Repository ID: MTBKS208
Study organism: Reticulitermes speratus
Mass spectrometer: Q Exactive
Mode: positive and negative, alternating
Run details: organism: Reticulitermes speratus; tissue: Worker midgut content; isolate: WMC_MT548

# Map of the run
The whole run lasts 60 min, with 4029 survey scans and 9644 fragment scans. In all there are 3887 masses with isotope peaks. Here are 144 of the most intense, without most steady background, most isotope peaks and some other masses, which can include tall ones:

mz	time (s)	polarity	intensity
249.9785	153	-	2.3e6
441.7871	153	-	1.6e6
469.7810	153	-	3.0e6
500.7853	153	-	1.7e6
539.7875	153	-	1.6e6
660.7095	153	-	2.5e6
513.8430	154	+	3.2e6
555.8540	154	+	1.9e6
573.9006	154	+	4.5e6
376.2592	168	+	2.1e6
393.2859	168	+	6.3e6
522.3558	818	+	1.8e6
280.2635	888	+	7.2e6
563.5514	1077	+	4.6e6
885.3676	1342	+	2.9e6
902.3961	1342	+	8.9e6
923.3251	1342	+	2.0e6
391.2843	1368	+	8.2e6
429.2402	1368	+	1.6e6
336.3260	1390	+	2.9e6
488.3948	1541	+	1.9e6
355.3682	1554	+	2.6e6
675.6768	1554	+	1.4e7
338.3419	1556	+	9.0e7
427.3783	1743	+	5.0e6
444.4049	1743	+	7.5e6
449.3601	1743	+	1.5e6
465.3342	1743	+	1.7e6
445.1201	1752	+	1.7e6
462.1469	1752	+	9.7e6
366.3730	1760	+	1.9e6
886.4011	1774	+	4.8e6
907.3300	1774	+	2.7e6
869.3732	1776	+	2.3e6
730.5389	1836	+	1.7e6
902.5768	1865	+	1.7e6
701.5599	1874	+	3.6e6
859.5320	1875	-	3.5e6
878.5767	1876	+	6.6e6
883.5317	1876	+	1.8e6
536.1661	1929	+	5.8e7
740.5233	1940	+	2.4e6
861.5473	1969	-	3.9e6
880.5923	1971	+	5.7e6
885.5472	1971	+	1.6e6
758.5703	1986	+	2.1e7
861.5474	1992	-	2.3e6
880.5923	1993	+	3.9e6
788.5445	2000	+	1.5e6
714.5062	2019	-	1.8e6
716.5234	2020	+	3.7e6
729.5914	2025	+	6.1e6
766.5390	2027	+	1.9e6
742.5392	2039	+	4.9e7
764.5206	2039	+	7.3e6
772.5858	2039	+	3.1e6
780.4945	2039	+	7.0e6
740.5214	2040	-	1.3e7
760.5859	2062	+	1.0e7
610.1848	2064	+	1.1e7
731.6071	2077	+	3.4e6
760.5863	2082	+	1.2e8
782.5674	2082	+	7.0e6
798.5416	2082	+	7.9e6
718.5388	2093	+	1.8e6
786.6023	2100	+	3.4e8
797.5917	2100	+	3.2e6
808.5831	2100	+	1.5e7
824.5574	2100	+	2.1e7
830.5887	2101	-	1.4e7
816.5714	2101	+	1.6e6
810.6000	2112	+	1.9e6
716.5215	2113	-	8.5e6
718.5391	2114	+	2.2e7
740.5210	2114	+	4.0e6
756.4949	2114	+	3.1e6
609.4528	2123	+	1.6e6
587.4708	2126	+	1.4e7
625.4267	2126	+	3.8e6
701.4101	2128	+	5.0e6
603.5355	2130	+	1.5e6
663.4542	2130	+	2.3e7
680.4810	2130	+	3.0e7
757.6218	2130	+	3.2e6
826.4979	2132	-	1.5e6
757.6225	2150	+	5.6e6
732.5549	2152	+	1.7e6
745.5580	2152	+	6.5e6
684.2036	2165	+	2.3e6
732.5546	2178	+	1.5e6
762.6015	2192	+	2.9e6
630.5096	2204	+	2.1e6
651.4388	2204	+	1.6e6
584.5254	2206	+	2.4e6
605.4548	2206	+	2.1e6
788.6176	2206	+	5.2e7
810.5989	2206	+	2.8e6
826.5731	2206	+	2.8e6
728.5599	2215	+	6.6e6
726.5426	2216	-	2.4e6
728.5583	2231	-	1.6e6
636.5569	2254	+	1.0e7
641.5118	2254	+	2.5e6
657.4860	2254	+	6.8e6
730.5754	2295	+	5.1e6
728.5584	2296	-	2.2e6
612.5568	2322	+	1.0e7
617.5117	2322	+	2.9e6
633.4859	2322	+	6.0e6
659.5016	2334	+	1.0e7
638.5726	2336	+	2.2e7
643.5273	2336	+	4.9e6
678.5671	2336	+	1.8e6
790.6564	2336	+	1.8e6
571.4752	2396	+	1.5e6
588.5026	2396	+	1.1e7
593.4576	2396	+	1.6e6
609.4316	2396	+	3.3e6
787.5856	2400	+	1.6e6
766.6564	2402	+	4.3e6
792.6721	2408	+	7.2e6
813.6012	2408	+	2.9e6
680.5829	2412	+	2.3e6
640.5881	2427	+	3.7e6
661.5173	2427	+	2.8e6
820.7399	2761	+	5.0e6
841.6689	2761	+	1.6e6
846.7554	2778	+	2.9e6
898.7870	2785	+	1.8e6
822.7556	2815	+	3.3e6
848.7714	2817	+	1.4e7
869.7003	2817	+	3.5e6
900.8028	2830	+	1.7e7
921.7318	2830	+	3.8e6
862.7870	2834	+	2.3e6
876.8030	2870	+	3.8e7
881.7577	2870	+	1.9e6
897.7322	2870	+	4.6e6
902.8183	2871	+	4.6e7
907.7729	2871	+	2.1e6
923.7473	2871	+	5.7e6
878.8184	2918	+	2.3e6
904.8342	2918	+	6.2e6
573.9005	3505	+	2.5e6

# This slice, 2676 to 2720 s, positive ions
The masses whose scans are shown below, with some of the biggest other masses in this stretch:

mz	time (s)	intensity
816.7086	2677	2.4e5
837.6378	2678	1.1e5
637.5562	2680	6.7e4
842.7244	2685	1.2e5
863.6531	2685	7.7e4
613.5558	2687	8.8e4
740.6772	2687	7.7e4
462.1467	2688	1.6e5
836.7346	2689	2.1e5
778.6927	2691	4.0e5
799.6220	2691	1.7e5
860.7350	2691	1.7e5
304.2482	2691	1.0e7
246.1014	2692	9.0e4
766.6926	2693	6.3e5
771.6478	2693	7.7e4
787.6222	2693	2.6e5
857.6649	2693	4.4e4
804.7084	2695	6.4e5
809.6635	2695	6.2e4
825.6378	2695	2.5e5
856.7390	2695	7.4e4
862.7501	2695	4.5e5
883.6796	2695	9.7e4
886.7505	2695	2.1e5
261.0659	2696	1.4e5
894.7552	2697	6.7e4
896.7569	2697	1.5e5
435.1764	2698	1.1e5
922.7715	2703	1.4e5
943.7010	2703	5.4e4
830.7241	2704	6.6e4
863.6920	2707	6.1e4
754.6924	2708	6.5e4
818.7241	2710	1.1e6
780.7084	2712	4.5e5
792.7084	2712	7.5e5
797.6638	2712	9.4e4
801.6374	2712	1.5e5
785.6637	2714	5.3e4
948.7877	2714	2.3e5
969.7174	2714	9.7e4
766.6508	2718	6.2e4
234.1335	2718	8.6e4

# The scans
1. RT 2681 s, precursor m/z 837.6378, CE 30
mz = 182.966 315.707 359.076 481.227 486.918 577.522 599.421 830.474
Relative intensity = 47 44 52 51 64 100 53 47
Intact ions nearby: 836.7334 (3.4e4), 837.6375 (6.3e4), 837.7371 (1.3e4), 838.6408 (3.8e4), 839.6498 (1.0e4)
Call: Best ion formula, uncertain: C51H90KO6+. This ion alone may not settle the call. Some main peaks are unassigned, so the spectrum may be mixed.

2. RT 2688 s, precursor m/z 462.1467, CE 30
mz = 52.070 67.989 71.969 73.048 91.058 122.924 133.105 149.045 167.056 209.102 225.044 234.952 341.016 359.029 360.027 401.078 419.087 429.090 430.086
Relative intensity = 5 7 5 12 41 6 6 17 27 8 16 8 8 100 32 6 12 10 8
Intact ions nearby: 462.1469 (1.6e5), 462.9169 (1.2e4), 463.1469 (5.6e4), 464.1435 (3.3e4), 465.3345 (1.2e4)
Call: Likely siloxane background ion.

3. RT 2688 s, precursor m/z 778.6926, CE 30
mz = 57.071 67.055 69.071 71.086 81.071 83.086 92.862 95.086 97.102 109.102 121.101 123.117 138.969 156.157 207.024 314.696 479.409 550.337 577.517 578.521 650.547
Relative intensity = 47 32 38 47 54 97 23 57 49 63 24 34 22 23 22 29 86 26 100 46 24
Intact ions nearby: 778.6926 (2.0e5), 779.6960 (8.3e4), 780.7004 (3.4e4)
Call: Best ion formula, uncertain: C48H92NO6+.
Fragment ions:
m/z 123.117 C9H15+
m/z 121.101 C9H13+
m/z 109.102 C8H13+
m/z 97.102 C7H13+
m/z 95.086 C7H11+
m/z 83.086 C6H11+
m/z 81.071 C6H9+
m/z 71.086 C5H11+
m/z 69.071 C5H9+
m/z 67.055 C5H7+
m/z 57.071 C4H9+

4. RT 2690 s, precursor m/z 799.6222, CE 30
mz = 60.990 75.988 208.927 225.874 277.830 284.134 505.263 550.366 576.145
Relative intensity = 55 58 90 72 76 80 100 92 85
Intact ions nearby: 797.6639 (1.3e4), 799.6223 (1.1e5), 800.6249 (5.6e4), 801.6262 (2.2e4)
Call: Best ion formula, uncertain: C48H88KO6+. This ion alone may not settle the call. Some main peaks are unassigned, so the spectrum may be mixed.

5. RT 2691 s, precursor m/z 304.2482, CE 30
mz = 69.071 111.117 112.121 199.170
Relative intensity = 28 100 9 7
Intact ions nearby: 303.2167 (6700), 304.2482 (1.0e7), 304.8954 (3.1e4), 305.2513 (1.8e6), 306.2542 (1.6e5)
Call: [M+NH4]+ of C16H30O4, probably 2,2,4-Trimethyl-1,3-pentadienol diisobutyrate, CC(C)C(=O)OCC(C)(C)C(OC(=O)C(C)C)C(C)C.
Possible structures for C16H30O4 [M+NH4]+ (probability):
2,2,4-Trimethyl-1,3-pentadienol diisobutyrate, CC(C)C(=O)OCC(C)(C)C(OC(=O)C(C)C)C(C)C, p=0.87
(3-butanoyloxy-2,2,4-trimethylpentyl) butanoate, CCCC(=O)OCC(C)(C)C(OC(=O)CCC)C(C)C, p=0.04
none of these, p=0.09
Fragment ions:
m/z 199.170 C12H23O2+
m/z 111.117 C8H15+
m/z 69.071 C5H9+

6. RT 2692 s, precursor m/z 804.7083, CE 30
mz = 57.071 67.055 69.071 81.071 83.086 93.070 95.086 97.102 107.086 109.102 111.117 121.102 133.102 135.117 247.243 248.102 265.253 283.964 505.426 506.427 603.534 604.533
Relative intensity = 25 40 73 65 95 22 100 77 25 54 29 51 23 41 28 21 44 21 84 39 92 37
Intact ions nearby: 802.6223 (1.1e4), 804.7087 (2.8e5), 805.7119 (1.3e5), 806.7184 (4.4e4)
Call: The ion is C50H94NO6+.
Fragment ions:
m/z 604.533 C38H70NO4+
m/z 505.426 C32H57O4+
m/z 265.253 C18H33O+
m/z 247.243 C18H31+
m/z 135.117 C10H15+
m/z 133.102 C10H13+
m/z 121.102 C9H13+
m/z 111.117 C8H15+
m/z 109.102 C8H13+
m/z 107.086 C8H11+
m/z 97.102 C7H13+
m/z 95.086 C7H11+
m/z 93.070 C7H9+
m/z 83.086 C6H11+
m/z 81.071 C6H9+
m/z 69.071 C5H9+
m/z 67.055 C5H7+
m/z 57.071 C4H9+

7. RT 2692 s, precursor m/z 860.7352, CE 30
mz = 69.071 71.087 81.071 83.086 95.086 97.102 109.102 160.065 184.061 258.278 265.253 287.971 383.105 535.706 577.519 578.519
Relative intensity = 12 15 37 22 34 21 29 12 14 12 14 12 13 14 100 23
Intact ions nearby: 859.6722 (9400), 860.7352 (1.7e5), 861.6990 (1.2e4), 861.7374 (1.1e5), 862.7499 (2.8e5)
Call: No confident formula. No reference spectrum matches.

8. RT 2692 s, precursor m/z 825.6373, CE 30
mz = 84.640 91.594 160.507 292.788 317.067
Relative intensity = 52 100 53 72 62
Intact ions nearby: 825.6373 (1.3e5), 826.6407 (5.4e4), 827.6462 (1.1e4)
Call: Comes out with scan 6, and the two masses fit one molecule, C50H90O6, as [M+NH4]+ there and [M+K]+ here. That would make the ion C50H90KO6+.

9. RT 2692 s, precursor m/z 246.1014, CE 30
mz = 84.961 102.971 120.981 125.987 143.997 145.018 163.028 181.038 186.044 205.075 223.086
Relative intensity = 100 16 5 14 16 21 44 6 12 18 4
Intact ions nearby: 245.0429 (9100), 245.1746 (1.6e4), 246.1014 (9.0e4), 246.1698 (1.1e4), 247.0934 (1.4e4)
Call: Likely calcium adduct ion: CaC9H20NO4+.

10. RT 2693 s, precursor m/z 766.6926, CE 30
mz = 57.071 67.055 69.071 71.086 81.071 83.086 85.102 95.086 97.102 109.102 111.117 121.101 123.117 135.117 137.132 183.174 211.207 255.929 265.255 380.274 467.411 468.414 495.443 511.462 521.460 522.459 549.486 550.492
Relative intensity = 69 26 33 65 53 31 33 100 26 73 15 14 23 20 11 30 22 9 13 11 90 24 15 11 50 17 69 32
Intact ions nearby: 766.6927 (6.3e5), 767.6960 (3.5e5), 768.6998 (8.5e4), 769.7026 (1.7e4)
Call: Lipid: TG 44:1 (C47H88O6, [M+NH4]+).
Fragment ions:
m/z 495.443 C31H59O4+
m/z 467.411 C29H55O4+
m/z 211.207 C14H27O+
m/z 183.174 C12H23O+
m/z 137.132 C10H17+
m/z 135.117 C10H15+
m/z 123.117 C9H15+
m/z 121.101 C9H13+
m/z 111.117 C8H15+
m/z 109.102 C8H13+
m/z 97.102 C7H13+
m/z 95.086 C7H11+
m/z 85.102 C6H13+
m/z 83.086 C6H11+
m/z 81.071 C6H9+
m/z 71.086 C5H11+
m/z 69.071 C5H9+
m/z 67.055 C5H7+
m/z 57.071 C4H9+

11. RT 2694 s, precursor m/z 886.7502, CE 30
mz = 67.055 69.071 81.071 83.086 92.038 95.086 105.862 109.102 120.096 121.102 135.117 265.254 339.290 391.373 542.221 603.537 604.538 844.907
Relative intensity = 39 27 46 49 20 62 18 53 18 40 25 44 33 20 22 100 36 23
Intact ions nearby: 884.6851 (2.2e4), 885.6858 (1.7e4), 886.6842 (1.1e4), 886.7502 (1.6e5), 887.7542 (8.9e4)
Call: Best ion formula, uncertain: C55H100NO7+. This spectrum alone may not be enough to confirm it.
Fragment ions:
m/z 603.537 C39H71O4+
m/z 339.290 C21H39O3+
m/z 135.117 C10H15+
m/z 121.102 C9H13+
m/z 109.102 C8H13+
m/z 95.086 C7H11+
m/z 83.086 C6H11+
m/z 81.071 C6H9+
m/z 69.071 C5H9+
m/z 67.055 C5H7+

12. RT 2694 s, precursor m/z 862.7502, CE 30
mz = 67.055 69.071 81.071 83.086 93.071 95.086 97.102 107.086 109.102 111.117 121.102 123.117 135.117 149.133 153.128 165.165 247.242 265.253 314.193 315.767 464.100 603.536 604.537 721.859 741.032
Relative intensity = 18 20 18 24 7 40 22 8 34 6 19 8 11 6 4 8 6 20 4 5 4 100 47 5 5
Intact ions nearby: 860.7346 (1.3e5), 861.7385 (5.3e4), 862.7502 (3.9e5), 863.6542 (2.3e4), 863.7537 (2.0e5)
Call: Best ion formula, uncertain: C53H100NO7+.
Fragment ions:
m/z 603.536 C39H71O4+
m/z 265.253 C18H33O+
m/z 247.242 C18H31+
m/z 165.165 C12H21+
m/z 153.128 C10H17O+
m/z 149.133 C11H17+
m/z 135.117 C10H15+
m/z 123.117 C9H15+
m/z 121.102 C9H13+
m/z 111.117 C8H15+
m/z 109.102 C8H13+
m/z 107.086 C8H11+
m/z 97.102 C7H13+
m/z 95.086 C7H11+
m/z 93.071 C7H9+
m/z 83.086 C6H11+
m/z 81.071 C6H9+
m/z 69.071 C5H9+
m/z 67.055 C5H7+

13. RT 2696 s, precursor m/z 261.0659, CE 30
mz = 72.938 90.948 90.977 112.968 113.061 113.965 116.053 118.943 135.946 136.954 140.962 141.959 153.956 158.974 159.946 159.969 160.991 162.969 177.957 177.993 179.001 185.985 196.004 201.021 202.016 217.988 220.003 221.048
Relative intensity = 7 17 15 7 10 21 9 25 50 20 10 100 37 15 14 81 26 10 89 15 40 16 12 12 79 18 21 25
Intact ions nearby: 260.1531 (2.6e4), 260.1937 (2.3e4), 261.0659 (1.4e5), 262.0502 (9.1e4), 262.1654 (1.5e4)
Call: Likely iron adduct ion: FeC9H19NO4+.

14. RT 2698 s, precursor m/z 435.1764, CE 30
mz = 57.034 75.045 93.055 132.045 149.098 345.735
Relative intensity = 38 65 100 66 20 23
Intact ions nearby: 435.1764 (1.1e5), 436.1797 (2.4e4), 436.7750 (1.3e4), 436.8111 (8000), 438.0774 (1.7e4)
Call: Best ion formula, uncertain: C21H27N2O8+.
Possible structures for C21H26N2O8 [M+H]+ (probability):
O=C(Nc1ccc(Cc2ccc(NC(=O)OCC(O)CO)cc2)cc1)OCC(O)CO (in silico), p=0.18
none of these, p=0.82
Fragment ions:
m/z 132.045 C8H6NO+
m/z 93.055 C3H9O3+
m/z 75.045 C3H7O2+
m/z 57.034 C3H5O+

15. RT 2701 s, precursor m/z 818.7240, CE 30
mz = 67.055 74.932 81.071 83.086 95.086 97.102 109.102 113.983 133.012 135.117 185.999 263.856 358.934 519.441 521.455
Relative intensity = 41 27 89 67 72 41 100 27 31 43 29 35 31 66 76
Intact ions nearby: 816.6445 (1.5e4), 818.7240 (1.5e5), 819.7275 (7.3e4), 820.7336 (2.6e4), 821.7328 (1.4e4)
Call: Best ion formula, uncertain: C51H96NO6+.
Fragment ions:
m/z 519.441 C33H59O4+
m/z 135.117 C10H15+
m/z 109.102 C8H13+
m/z 97.102 C7H13+
m/z 95.086 C7H11+
m/z 83.086 C6H11+
m/z 81.071 C6H9+
m/z 67.055 C5H7+

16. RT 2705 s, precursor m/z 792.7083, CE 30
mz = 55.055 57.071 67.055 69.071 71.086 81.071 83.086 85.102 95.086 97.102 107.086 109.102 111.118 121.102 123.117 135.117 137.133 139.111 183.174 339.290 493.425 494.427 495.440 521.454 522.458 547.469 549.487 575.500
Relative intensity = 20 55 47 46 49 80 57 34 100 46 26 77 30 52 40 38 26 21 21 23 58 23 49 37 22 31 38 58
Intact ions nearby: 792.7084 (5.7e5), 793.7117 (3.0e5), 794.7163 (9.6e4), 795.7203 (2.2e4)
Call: Best ion formula, uncertain: C49H94NO6+.
Fragment ions:
m/z 493.425 C31H57O4+
m/z 339.290 C21H39O3+
m/z 183.174 C12H23O+
m/z 139.111 C9H15O+
m/z 137.133 C10H17+
m/z 135.117 C10H15+
m/z 123.117 C9H15+
m/z 121.102 C9H13+
m/z 111.118 C8H15+
m/z 109.102 C8H13+
m/z 107.086 C8H11+
m/z 97.102 C7H13+
m/z 95.086 C7H11+
m/z 85.102 C6H13+
m/z 83.086 C6H11+
m/z 81.071 C6H9+
m/z 71.086 C5H11+
m/z 69.071 C5H9+
m/z 67.055 C5H7+
m/z 57.071 C4H9+
m/z 55.055 C4H7+

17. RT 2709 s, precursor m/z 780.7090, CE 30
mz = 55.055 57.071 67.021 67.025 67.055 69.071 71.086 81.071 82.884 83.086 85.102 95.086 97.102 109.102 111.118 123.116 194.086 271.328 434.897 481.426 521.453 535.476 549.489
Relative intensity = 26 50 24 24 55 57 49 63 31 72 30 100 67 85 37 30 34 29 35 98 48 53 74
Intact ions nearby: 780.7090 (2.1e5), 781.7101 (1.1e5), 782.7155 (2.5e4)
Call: Level 3: TG 45:1 | C48H90O6 | [M+NH4]+. Only the total of carbons and double bonds is known.
Fragment ions:
m/z 549.489 C35H65O4+
m/z 481.426 C30H57O4+
m/z 111.118 C8H15+
m/z 109.102 C8H13+
m/z 97.102 C7H13+
m/z 95.086 C7H11+
m/z 85.102 C6H13+
m/z 83.086 C6H11+
m/z 81.071 C6H9+
m/z 71.086 C5H11+
m/z 69.071 C5H9+
m/z 67.055 C5H7+
m/z 57.071 C4H9+
m/z 55.055 C4H7+

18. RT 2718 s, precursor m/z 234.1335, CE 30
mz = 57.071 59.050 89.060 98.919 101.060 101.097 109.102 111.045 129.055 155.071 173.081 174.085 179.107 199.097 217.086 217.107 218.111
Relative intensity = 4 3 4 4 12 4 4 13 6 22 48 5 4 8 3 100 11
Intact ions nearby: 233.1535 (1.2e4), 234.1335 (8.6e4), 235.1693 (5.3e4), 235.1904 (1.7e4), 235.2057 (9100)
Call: [M+NH4]+ of C10H16O5; probably Lactone G (AA-DEG), O=C1CCCCC(=O)OCCOCCO1 or a near isomer.
Possible structures for C10H16O5 [M+NH4]+ (probability):
Lactone G (AA-DEG), O=C1CCCCC(=O)OCCOCCO1, p=0.43
none of these, p=0.57
Fragment ions:
m/z 217.107 C10H17O5+ (NH3 lost)
m/z 199.097 C10H15O4+ (H2O + NH3 lost)
m/z 173.081 C8H13O4+ (C2H7NO lost)
m/z 155.071 C8H11O3+
m/z 129.055 C6H9O3+
m/z 111.045 C6H7O2+
m/z 101.060 C5H9O2+

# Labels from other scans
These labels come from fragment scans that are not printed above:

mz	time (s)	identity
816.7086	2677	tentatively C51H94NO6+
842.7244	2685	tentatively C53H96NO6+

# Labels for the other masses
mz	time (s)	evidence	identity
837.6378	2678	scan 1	tentatively C51H90KO6+ (the spectrum may be mixed)
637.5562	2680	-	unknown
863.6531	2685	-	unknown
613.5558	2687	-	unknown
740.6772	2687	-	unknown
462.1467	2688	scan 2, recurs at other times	probably a siloxane background ion (perhaps background, or a peak's tail)
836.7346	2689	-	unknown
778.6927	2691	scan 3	tentatively C48H92NO6+
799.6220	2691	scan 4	tentatively C48H88KO6+ (the spectrum may be mixed)
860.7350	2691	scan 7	unknown
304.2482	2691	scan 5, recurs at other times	likely 2,2,4-Trimethyl-1,3-pentadienol diisobutyrate, C16H30O4 [M+NH4]+, usually a lab contaminant (perhaps background, or a peak's tail)
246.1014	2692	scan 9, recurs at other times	probably a calcium adduct ion (perhaps background, or a peak's tail)
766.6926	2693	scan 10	TG 44:1, C47H88O6 [M+NH4]+
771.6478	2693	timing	probably [M+Na]+ of the molecule that gives 766.6926 (TG 44:1)
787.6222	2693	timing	probably [M+K]+ of the molecule that gives 766.6926 (TG 44:1)
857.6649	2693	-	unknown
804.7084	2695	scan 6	C50H94NO6+, which with 809.6635 and 825.6378 fits [M+NH4]+ of C50H90O6
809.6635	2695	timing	probably [M+Na]+ of the molecule that gives 804.7084 (C50H90O6)
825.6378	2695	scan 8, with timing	probably [M+K]+ of the molecule that gives 804.7084 (C50H90O6)
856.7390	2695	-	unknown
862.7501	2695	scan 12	tentatively C53H100NO7+
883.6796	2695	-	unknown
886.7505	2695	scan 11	tentatively C55H100NO7+
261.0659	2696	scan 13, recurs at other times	probably an iron adduct ion (perhaps background, or a peak's tail)
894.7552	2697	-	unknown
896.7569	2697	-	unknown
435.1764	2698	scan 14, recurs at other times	tentatively C21H27N2O8+ (perhaps background, or a peak's tail)
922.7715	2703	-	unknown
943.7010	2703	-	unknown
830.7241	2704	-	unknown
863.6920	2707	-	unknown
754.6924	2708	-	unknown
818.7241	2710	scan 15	tentatively C51H96NO6+
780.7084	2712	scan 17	TG 45:1, C48H90O6 [M+NH4]+
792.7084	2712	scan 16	tentatively C49H94NO6+
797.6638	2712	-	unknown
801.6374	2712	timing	probably [M+K]+ of the molecule that gives 780.7084 (TG 45:1)
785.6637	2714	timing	probably [M+Na]+ of the molecule that gives 780.7084 (TG 45:1)
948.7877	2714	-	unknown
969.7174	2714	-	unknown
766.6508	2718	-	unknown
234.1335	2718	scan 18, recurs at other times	likely Lactone G (AA-DEG) or an isomer, C10H16O5 [M+NH4]+, usually a lab contaminant (perhaps background, or a peak's tail)

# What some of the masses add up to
- At 2693 s, 3 masses probably come from one molecule, TG 44:1 (C47H88O6): 766.6926 [M+NH4]+, 771.6478 [M+Na]+ and 787.6222 [M+K]+.
- At 2695 s, 3 masses probably come from one molecule, C50H90O6: 804.7084 [M+NH4]+, 809.6635 [M+Na]+ and 825.6378 [M+K]+.
- At 2712 s, 3 masses probably come from one molecule, TG 45:1 (C48H90O6): 780.7084 [M+NH4]+, 785.6637 [M+Na]+ and 801.6374 [M+K]+.